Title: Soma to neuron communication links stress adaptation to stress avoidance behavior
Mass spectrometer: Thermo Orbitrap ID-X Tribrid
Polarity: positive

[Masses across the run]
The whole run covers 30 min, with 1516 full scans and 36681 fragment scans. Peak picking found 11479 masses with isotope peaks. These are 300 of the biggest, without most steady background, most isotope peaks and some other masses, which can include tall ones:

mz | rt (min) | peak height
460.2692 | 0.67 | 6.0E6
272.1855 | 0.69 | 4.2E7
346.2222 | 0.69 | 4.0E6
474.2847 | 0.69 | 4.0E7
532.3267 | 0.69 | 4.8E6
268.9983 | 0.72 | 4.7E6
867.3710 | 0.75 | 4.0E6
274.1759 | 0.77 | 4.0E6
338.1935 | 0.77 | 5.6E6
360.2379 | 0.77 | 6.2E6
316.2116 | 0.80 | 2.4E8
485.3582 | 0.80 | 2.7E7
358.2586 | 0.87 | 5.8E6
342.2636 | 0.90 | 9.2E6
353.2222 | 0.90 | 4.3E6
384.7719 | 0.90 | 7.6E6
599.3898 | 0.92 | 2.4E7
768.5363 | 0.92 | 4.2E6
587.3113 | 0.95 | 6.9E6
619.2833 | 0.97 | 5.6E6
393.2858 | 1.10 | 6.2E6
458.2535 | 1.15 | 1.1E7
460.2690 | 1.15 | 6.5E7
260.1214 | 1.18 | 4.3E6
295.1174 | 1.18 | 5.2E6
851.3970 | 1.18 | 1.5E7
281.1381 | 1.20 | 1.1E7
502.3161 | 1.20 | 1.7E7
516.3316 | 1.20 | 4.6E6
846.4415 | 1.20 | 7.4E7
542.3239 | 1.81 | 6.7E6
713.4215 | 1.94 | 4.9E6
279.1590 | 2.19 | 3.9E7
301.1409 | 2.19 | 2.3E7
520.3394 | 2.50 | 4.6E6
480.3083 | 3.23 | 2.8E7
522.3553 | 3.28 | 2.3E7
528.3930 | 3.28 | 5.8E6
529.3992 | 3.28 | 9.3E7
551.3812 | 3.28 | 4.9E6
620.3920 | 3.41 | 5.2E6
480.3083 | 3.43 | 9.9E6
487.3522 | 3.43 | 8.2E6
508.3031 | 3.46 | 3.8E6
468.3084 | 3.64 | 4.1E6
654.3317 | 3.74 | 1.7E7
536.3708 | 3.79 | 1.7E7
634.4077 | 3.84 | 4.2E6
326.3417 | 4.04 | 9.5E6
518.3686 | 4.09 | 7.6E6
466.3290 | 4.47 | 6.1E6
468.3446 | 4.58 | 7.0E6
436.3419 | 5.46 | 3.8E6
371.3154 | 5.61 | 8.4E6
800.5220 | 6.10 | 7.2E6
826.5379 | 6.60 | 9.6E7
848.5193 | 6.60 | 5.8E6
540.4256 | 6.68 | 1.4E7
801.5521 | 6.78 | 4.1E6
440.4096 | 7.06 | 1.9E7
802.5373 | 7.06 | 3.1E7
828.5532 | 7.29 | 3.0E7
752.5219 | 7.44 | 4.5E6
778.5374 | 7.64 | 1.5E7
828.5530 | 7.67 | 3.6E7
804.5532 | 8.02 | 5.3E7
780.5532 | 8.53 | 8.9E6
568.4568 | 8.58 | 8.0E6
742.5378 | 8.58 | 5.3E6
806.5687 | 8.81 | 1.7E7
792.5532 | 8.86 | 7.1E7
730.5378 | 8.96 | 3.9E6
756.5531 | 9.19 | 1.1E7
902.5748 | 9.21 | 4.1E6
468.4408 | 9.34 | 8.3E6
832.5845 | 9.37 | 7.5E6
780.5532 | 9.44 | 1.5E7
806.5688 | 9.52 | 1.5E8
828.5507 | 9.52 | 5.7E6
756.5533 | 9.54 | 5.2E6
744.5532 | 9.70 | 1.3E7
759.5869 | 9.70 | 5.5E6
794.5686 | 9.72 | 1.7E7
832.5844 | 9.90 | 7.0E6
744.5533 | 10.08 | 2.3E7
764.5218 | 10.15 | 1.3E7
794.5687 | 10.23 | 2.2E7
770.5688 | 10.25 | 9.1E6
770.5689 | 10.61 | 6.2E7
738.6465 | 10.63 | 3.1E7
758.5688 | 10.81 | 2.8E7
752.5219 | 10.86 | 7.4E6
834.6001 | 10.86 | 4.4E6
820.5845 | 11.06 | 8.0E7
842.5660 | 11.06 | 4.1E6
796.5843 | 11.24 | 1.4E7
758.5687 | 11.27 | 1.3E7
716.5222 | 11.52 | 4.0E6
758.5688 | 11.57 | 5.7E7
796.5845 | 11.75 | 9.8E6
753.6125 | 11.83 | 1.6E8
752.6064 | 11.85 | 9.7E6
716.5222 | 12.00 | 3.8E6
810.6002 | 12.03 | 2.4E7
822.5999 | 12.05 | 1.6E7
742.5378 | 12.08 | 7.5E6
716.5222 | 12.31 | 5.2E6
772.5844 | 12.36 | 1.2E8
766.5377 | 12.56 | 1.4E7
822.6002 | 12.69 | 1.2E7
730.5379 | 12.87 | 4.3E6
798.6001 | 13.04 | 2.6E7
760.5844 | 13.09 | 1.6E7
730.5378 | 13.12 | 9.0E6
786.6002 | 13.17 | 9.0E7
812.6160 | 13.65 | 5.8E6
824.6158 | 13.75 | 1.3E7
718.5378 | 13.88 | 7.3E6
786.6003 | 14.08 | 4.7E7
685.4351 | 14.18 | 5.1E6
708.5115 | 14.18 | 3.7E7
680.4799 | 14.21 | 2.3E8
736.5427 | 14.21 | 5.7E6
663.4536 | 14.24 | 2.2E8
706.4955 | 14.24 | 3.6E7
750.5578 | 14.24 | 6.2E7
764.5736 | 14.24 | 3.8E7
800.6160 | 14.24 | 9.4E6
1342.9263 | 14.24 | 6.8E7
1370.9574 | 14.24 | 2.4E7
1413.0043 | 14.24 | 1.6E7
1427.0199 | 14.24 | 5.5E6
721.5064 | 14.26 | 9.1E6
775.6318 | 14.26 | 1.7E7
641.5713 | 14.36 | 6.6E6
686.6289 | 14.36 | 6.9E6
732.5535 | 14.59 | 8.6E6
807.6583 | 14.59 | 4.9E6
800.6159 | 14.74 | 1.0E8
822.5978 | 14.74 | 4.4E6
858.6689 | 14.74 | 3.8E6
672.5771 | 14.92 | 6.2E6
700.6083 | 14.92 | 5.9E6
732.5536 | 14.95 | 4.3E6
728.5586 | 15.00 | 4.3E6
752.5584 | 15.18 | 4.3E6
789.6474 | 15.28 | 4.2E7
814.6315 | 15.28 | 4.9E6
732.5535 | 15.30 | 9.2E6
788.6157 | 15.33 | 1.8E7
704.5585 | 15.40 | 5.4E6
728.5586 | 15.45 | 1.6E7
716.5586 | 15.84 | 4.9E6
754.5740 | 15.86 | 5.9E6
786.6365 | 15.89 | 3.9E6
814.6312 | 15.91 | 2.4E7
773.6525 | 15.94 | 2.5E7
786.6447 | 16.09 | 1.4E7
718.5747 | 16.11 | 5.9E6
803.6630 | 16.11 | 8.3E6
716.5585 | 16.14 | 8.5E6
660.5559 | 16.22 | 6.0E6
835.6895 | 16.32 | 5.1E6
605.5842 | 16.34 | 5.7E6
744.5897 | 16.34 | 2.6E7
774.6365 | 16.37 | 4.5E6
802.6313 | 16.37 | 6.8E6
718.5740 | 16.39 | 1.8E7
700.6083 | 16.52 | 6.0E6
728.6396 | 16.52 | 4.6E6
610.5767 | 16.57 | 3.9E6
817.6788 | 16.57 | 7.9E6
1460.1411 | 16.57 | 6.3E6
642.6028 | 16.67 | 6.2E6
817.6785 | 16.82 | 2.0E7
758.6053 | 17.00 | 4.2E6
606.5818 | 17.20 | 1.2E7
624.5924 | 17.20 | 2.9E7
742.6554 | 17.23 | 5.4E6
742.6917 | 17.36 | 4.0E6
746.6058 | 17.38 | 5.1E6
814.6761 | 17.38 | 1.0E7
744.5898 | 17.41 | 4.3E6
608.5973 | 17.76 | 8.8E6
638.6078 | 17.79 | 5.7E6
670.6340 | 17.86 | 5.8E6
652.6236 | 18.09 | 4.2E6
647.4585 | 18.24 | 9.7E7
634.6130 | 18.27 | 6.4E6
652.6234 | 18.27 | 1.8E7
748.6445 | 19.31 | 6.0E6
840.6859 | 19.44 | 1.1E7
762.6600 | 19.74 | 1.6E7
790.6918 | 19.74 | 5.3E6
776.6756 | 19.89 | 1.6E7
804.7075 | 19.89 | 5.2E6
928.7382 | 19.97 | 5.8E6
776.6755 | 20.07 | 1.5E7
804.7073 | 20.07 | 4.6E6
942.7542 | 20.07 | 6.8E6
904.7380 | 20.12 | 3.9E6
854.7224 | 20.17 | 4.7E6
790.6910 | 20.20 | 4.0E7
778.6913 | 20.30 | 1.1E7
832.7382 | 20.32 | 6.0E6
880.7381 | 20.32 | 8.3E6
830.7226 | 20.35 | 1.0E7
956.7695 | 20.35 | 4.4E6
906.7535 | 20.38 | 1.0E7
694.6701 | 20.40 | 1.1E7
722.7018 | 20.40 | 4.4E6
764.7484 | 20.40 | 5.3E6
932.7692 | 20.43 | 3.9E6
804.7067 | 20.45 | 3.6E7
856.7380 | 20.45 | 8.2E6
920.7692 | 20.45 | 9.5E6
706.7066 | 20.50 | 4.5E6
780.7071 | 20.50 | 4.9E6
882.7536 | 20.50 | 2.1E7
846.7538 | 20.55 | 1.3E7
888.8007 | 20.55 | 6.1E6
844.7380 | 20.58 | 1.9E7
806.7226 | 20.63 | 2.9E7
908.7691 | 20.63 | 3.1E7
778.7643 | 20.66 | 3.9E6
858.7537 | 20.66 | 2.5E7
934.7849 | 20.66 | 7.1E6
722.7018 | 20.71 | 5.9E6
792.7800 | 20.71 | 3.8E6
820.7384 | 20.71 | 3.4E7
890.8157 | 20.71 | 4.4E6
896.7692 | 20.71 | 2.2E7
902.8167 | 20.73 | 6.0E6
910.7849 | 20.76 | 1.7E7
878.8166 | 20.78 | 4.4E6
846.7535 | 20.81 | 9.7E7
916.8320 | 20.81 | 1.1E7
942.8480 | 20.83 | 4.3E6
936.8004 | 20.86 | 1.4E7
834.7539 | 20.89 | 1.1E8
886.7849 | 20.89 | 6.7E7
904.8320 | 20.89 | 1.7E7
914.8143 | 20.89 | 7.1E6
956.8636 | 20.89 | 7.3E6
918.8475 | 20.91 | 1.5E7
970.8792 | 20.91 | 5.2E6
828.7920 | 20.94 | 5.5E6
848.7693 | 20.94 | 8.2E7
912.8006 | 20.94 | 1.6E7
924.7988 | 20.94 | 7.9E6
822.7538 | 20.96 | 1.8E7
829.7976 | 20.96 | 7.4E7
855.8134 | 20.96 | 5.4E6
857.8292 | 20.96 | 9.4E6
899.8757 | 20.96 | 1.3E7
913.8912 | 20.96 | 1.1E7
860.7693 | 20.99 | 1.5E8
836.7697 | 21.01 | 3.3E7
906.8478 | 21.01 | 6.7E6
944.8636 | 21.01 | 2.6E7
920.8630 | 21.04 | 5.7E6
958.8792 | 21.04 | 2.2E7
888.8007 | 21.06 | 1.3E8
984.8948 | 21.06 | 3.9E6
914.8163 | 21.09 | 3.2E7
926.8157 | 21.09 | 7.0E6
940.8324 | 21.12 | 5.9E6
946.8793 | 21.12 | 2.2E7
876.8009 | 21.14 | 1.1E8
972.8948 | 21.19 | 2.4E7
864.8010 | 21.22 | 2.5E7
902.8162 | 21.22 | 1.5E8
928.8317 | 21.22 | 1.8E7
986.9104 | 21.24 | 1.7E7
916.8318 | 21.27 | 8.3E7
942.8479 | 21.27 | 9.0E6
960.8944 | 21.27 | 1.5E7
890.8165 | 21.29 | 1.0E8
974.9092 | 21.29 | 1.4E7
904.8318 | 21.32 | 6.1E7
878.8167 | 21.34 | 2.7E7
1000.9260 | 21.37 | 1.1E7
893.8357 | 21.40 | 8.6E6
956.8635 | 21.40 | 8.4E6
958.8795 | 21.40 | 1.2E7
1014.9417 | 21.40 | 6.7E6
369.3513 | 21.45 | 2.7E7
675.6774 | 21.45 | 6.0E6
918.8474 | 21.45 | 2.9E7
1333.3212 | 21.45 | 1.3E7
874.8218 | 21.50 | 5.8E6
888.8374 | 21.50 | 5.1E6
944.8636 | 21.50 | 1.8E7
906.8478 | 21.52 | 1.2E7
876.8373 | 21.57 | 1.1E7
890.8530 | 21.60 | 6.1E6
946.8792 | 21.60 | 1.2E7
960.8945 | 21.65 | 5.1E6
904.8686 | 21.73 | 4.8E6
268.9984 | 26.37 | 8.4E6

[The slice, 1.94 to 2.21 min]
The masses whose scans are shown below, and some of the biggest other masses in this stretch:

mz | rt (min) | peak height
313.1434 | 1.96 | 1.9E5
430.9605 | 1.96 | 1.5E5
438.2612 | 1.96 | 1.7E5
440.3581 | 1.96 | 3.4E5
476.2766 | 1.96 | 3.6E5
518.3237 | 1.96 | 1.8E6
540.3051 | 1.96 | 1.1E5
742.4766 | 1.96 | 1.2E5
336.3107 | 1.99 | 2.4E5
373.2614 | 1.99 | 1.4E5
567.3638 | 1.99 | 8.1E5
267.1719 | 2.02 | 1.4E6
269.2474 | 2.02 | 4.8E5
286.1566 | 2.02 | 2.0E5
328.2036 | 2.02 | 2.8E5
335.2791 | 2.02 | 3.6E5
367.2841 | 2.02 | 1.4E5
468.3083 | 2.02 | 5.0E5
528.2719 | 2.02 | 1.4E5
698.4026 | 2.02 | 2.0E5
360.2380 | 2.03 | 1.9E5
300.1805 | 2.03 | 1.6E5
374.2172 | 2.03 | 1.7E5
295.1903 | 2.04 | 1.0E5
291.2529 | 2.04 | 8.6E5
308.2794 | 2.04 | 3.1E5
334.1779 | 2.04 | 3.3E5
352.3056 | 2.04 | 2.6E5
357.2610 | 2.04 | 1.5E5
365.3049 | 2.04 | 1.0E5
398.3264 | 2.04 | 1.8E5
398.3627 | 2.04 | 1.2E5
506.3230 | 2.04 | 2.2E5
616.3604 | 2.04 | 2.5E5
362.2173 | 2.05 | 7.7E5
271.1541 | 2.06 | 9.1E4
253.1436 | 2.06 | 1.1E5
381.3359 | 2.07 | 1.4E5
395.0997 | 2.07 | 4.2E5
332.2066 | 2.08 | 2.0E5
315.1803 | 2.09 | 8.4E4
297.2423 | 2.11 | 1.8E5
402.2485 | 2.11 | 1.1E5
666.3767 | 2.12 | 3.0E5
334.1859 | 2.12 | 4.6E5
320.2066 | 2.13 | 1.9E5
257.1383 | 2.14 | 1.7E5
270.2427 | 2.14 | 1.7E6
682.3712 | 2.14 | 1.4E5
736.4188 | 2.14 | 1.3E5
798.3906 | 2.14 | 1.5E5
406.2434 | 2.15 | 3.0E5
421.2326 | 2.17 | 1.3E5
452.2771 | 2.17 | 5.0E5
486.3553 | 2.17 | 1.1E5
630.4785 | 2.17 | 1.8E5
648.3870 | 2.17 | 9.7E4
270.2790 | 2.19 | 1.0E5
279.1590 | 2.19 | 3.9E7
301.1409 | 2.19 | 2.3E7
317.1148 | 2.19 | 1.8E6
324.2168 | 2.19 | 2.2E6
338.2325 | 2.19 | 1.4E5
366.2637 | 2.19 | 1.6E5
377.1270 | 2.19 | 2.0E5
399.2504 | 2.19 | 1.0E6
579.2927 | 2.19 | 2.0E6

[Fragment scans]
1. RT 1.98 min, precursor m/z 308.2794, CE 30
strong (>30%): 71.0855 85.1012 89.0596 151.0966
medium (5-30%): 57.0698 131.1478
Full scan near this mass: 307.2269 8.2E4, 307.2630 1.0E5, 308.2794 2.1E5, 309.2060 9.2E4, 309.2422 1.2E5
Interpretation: Likely formula C16H34O4 ([M+NH4]+, ion C16H38NO4+). Likely class: Organooxygen compounds.
Candidates for C16H34O4 [M+NH4]+, with the chance of each:
- 2-[2-(2-decoxyethoxy)ethoxy]ethanol, CCCCCCCCCCOCCOCCOCCO (0.49)
- 2-[2-[2-(8-methylnonoxy)ethoxy]ethoxy]ethanol, CC(C)CCCCCCCOCCOCCOCCO (0.14)
- 2-[2-[2-(3-methylnonoxy)ethoxy]ethoxy]ethanol, CCCCCCC(C)CCOCCOCCOCCO (0.06)
- 2-[2-[2-(7-methylnonoxy)ethoxy]ethoxy]ethanol, CCC(C)CCCCCCOCCOCCOCCO (0.04)
- none of these (0.27)
Annotated peaks:
- m/z 57.0698 C4H9+
- m/z 71.0855 C5H11+
- m/z 85.1012 C6H13+
- m/z 151.0966 C6H15O4+ (loss of C10H23N)

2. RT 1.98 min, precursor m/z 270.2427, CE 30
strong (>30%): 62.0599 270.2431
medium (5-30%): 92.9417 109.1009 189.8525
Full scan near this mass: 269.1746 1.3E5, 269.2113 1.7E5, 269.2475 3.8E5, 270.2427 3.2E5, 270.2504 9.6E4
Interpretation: Composition C16H32NO2+; not identified further.
Annotated peaks:
- m/z 62.0599 C2H8NO+
- m/z 109.1009 C8H13+ (loss of C8H19NO2)
- m/z 270.2431 C16H32NO2+ precursor

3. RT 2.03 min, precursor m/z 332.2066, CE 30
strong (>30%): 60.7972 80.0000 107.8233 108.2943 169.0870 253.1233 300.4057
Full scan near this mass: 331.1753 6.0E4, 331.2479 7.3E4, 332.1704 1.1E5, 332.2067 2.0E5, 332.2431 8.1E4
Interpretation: Best ion formula, uncertain: C16H30NO6+. This scan alone may not settle the call. Some main peaks are unassigned, so the spectrum may be mixed.

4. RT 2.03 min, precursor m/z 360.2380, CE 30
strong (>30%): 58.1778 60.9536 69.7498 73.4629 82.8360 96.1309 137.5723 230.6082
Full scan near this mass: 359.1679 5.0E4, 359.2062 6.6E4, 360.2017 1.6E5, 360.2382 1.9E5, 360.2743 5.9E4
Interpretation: Best ion formula, uncertain: C18H34NO6+. This scan alone may not settle the call. Some main peaks are unassigned, so the spectrum may be mixed. The spectrum may be mixed.

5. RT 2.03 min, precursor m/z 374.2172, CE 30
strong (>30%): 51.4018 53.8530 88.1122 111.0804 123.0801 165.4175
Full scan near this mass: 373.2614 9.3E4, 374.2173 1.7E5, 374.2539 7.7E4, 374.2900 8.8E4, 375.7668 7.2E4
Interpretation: Best ion formula, uncertain: C18H32NO7+. This ion alone may not settle the call. The spectrum may be mixed.
Annotated peaks:
- m/z 88.1122 C5H14N+
- m/z 111.0804 C7H11O+
- m/z 123.0801 C8H11O+

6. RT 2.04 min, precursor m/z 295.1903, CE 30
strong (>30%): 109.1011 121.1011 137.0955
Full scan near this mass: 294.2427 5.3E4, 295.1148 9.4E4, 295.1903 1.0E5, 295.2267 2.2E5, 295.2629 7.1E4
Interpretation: Composition C17H27O4+; not identified further.
Annotated peaks:
- m/z 109.1011 C8H13+ (loss of C9H14O4)
- m/z 121.1011 C9H13+ (loss of C8H14O4)
- m/z 137.0955 C9H13O+ (loss of C8H14O3)

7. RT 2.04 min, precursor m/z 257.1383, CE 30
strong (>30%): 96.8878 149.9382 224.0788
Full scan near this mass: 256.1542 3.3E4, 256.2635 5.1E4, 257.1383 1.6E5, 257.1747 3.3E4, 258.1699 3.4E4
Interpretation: Best ion formula, uncertain: C13H21O5+. This ion alone may not settle the call. Some main peaks are unassigned, so the spectrum may be mixed.

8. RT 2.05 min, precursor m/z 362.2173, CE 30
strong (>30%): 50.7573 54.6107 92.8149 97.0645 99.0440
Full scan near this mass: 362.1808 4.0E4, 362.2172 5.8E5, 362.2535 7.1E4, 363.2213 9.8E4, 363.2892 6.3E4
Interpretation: Composition C17H32NO7+; not identified further. This scan alone may not settle the call.
Annotated peaks:
- m/z 97.0645 C6H9O+
- m/z 99.0440 C5H7O2+

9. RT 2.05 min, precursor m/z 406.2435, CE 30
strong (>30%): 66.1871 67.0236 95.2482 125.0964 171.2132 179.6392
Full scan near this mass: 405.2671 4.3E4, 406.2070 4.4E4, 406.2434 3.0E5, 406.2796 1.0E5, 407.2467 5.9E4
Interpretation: Best ion formula, uncertain: C19H36NO8+. This scan alone may not settle the call. Some main peaks are unassigned, so the spectrum may be mixed.

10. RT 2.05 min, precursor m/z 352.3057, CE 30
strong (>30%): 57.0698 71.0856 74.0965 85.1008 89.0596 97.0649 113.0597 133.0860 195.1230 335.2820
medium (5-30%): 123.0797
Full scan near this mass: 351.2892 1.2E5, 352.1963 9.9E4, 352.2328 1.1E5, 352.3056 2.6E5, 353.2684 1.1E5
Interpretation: Composition C18H42NO5+; not identified further. Likely class: Organooxygen compounds.
Annotated peaks:
- m/z 57.0698 C4H9+
- m/z 71.0856 C5H11+
- m/z 85.1008 C6H13+
- m/z 97.0649 C6H9O+
- m/z 113.0597 C6H9O2+
- m/z 123.0797 C8H11O+
- m/z 195.1230 C8H19O5+ (loss of C10H23N)

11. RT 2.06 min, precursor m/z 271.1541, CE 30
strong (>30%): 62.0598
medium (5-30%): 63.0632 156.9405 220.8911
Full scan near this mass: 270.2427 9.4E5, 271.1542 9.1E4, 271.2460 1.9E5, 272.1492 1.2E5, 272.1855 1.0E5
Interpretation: Best ion formula, uncertain: C14H23O5+. This ion alone may not settle the call. Some main peaks are unassigned, so the spectrum may be mixed. The spectrum may be mixed.

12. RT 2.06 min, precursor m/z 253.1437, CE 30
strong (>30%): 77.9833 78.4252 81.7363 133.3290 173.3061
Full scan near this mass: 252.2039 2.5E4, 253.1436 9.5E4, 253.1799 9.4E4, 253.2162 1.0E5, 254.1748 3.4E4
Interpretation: Best ion formula, uncertain: C14H21O4+. This scan alone may not settle the call. Some main peaks are unassigned, so the spectrum may be mixed. The spectrum may be mixed.

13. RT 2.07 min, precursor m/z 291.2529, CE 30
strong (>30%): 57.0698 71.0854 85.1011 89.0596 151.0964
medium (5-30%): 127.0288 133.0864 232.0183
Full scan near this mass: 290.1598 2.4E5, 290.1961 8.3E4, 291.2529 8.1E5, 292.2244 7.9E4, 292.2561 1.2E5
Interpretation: Elutes with scan 1, and together they fit one molecule, C16H34O4, as [M+NH4]+ there and [M+H]+ here. [M+H]+ of C16H34O4; probably 2-[2-(2-decoxyethoxy)ethoxy]ethanol, CCCCCCCCCCOCCOCCOCCO or a near isomer. Likely class: Organooxygen compounds.
Annotated peaks:
- m/z 57.0698 C4H9+
- m/z 71.0854 C5H11+
- m/z 85.1011 C6H13+
- m/z 151.0964 C6H15O4+ (loss of C10H20)

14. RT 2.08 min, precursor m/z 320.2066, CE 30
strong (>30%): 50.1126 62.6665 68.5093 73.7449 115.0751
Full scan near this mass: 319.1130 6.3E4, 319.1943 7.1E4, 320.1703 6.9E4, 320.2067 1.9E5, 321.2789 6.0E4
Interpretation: Composition C15H30NO6+; not identified further. This scan alone may not settle the call. Some main peaks are unassigned, so the spectrum may be mixed.

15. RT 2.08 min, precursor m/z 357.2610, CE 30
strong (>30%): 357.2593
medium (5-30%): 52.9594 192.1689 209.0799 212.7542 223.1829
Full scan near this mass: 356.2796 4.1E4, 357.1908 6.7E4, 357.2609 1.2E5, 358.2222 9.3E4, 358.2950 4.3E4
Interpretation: Appears at about the same time as scan 10, and the two masses fit one molecule, C18H38O5, as [M+NH4]+ there and [M+Na]+ here. So this ion is probably C18H38NaO5+.

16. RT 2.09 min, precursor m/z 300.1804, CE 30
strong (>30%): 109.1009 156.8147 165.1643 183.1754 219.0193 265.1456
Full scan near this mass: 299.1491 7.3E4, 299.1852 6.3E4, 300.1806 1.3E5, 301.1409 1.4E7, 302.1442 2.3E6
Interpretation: Best ion formula, uncertain: C15H26NO5+.

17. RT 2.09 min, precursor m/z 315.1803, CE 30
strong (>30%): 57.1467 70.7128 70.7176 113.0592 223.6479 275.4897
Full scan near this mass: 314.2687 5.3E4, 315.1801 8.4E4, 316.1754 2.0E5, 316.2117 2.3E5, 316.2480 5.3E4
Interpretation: Best ion formula, uncertain: C16H27O6+. This ion alone may not settle the call. Some main peaks are unassigned, so the spectrum may be mixed.

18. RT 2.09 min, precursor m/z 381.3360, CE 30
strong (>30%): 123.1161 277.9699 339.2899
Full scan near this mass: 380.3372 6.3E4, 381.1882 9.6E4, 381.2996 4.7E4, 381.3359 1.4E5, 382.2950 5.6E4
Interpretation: Composition C24H45O3+; not identified further. This scan alone may not settle the call. The spectrum may be mixed.

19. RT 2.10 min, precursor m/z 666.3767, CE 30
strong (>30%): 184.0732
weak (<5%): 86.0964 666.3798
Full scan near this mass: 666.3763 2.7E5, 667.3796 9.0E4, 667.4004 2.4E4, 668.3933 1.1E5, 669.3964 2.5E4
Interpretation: Tentative formulas, best first: C35H57NO9P+, score 0.62. Assuming C35H57NO9P+: assigned product ions: 184.0732 C5H15NO4P+, 86.0964 C5H12N+.

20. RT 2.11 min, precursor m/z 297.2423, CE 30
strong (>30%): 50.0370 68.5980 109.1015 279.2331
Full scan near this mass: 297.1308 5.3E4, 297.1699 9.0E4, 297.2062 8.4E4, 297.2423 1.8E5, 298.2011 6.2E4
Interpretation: Likely formula C18H32O3 ([M+H]+, ion C18H33O3+). The spectrum may be mixed.

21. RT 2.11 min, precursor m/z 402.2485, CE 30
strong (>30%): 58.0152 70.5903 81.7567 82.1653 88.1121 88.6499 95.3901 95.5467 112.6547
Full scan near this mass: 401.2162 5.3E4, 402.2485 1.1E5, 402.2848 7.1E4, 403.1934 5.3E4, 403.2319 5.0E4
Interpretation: Best ion formula, uncertain: C20H36NO7+. This ion alone may not settle the call. Some main peaks are unassigned, so the spectrum may be mixed. The spectrum may be mixed.

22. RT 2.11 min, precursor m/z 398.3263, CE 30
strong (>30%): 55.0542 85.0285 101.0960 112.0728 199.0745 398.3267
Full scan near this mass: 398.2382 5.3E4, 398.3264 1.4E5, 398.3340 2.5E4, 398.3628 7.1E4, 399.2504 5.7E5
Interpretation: Best ion formula, uncertain: C23H44NO4+. Likely class: Fatty Acyls. The spectrum may be mixed.
Annotated peaks:
- m/z 55.0542 C4H7+
- m/z 85.0285 C4H5O2+
- m/z 101.0960 C6H13O+
- m/z 398.3267 C23H44NO4+ precursor

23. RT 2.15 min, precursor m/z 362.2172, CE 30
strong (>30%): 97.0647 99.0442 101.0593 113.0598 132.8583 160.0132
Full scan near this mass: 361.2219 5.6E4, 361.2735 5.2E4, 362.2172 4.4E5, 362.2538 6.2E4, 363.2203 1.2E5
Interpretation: Composition C17H32NO7+; not identified further.
Candidates for C17H28O7 [M+NH4]+, with the chance of each:
- [6-oxo-6-(2-prop-2-enoyloxyethoxy)hexyl] 6-hydroxyhexanoate, C=CC(=O)OCCOC(=O)CCCCCOC(=O)CCCCCO (0.11)
- C=CC(=O)OCCCOC(C1COC(C)(C)O1)C1COC(C)(C)O1 (0.04)
- none of these (0.85)
Annotated peaks:
- m/z 97.0647 C6H9O+
- m/z 99.0442 C5H7O2+
- m/z 101.0593 C5H9O2+
- m/z 113.0598 C6H9O2+

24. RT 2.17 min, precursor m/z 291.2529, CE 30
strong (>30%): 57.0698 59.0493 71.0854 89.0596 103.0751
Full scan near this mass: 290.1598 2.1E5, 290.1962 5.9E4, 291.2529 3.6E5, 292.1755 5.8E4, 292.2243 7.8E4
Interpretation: Appears at about the same time as scan 1, and the two masses fit one molecule, C16H34O4, as [M+NH4]+ there and [M+H]+ here. That would make the ion C16H35O4+.
Annotated peaks:
- m/z 57.0698 C4H9+
- m/z 59.0493 C3H7O+
- m/z 71.0854 C5H11+
- m/z 103.0751 C5H11O2+ (loss of C11H24O2)

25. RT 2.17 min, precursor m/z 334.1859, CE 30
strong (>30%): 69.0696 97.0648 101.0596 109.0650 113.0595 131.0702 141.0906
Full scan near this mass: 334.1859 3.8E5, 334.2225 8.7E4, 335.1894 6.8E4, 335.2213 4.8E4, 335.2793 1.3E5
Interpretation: Composition C15H28NO7+; not identified further.
Annotated peaks:
- m/z 69.0696 C5H9+
- m/z 97.0648 C6H9O+
- m/z 101.0596 C5H9O2+
- m/z 109.0650 C7H9O+
- m/z 113.0595 C6H9O2+
- m/z 131.0702 C6H11O3+
- m/z 141.0906 C8H13O2+ (loss of C7H15NO5)

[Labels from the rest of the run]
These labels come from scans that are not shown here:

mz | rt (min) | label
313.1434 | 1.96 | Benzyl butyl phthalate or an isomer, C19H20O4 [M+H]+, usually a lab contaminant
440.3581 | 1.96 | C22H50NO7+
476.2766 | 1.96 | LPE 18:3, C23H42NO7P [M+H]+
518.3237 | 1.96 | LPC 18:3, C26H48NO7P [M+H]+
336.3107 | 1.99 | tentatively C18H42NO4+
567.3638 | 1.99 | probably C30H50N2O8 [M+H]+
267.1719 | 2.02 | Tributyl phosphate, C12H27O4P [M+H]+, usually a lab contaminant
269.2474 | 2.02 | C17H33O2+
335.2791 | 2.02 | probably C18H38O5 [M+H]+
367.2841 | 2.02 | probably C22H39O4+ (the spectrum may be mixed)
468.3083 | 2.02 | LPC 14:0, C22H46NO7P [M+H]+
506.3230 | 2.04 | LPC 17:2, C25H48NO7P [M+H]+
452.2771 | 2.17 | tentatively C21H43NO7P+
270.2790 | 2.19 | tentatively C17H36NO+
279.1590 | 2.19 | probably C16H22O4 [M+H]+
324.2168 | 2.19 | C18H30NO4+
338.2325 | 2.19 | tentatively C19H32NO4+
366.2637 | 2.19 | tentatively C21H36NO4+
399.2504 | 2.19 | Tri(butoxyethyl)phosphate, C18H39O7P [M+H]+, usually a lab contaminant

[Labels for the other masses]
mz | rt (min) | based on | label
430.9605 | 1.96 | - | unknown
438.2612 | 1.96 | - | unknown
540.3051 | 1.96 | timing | probably [M+Na]+ of the molecule that gives 518.3237 (LPC 18:3)
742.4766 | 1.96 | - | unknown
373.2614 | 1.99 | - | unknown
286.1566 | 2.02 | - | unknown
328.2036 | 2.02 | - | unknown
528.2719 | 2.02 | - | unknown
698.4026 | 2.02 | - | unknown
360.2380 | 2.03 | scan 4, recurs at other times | tentatively C18H34NO6+ (the spectrum may be mixed) (perhaps background, or a peak's tail)
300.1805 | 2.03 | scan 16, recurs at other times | tentatively C15H26NO5+ (perhaps background, or a peak's tail)
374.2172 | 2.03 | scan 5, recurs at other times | tentatively C18H32NO7+ (the spectrum may be mixed) (perhaps background, or a peak's tail)
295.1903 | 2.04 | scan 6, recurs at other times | C17H27O4+ (perhaps background, or a peak's tail)
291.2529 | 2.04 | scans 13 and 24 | likely 2-[2-(2-decoxyethoxy)ethoxy]ethanol or an isomer, C16H34O4 [M+H]+, usually a lab contaminant
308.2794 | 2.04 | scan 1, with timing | probably [M+NH4]+ of the molecule that gives 291.2529 (likely 2-[2-(2-decoxyethoxy)ethoxy]ethanol or an isomer), usually a lab contaminant
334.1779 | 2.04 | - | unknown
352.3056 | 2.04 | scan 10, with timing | probably [M+NH4]+ of the molecule that gives 335.2791 (C18H38O5)
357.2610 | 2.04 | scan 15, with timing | probably [M+Na]+ of the molecule that gives 335.2791 (C18H38O5)
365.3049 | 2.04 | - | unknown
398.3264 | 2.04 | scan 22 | tentatively C23H44NO4+ (the spectrum may be mixed)
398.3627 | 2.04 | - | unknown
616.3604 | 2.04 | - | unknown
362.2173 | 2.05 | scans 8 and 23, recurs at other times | probably C17H32NO7+ (perhaps background, or a peak's tail)
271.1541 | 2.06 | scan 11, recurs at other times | tentatively C14H23O5+ (the spectrum may be mixed) (perhaps background, or a peak's tail)
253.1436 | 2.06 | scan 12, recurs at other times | tentatively C14H21O4+ (the spectrum may be mixed) (perhaps background, or a peak's tail)
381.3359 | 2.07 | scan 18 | probably C24H45O3+ (the spectrum may be mixed)
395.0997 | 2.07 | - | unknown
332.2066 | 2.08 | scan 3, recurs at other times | tentatively C16H30NO6+ (the spectrum may be mixed) (perhaps background, or a peak's tail)
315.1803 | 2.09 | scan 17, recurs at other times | tentatively C16H27O6+ (the spectrum may be mixed) (perhaps background, or a peak's tail)
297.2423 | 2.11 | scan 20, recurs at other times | probably C18H32O3 [M+H]+ (the spectrum may be mixed) (perhaps background, or a peak's tail)
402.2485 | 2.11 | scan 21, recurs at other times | tentatively C20H36NO7+ (the spectrum may be mixed) (perhaps background, or a peak's tail)
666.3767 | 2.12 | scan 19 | unknown
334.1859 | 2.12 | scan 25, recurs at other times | C15H28NO7+ (perhaps background, or a peak's tail)
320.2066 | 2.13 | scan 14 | probably C15H30NO6+ (the spectrum may be mixed)
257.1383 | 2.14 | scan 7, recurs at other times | tentatively C13H21O5+ (the spectrum may be mixed) (perhaps background, or a peak's tail)
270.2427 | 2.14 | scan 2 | C16H32NO2+
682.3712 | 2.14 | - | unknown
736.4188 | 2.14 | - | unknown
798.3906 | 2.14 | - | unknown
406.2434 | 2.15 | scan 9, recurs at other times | tentatively C19H36NO8+ (the spectrum may be mixed) (perhaps background, or a peak's tail)
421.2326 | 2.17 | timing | probably [M+Na]+ of the molecule that gives 399.2504 (Tri(butoxyethyl)phosphate), usually a lab contaminant
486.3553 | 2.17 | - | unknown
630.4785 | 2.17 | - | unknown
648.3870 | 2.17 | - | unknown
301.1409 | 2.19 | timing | probably [M+Na]+ of the molecule that gives 279.1590 (C16H22O4)
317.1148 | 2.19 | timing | probably [M+K]+ of the molecule that gives 279.1590 (C16H22O4)
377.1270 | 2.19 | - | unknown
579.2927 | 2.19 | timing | probably [2M+Na]+ of the molecule that gives 279.1590 (C16H22O4)

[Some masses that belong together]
- At 1.96 min, 2 masses probably come from one molecule, LPC 18:3 (C26H48NO7P): 518.3237 [M+H]+ and 540.3051 [M+Na]+.
- At 2.02 min, 3 masses probably come from one molecule, C18H38O5: 335.2791 [M+H]+, 357.2610 [M+Na]+ and 352.3056 [M+NH4]+.
- At 2.04 min, 2 masses probably come from one molecule, likely 2-[2-(2-decoxyethoxy)ethoxy]ethanol or an isomer (C16H34O4), usually a lab contaminant: 291.2529 [M+H]+ and 308.2794 [M+NH4]+.
- At 2.19 min, 2 masses probably come from one molecule, Tri(butoxyethyl)phosphate (C18H39O7P), usually a lab contaminant: 399.2504 [M+H]+ and 421.2326 [M+Na]+.
- At 2.19 min, 4 masses probably come from one molecule, C16H22O4: 279.1590 [M+H]+, 301.1409 [M+Na]+, 317.1148 [M+K]+ and 579.2927 [2M+Na]+.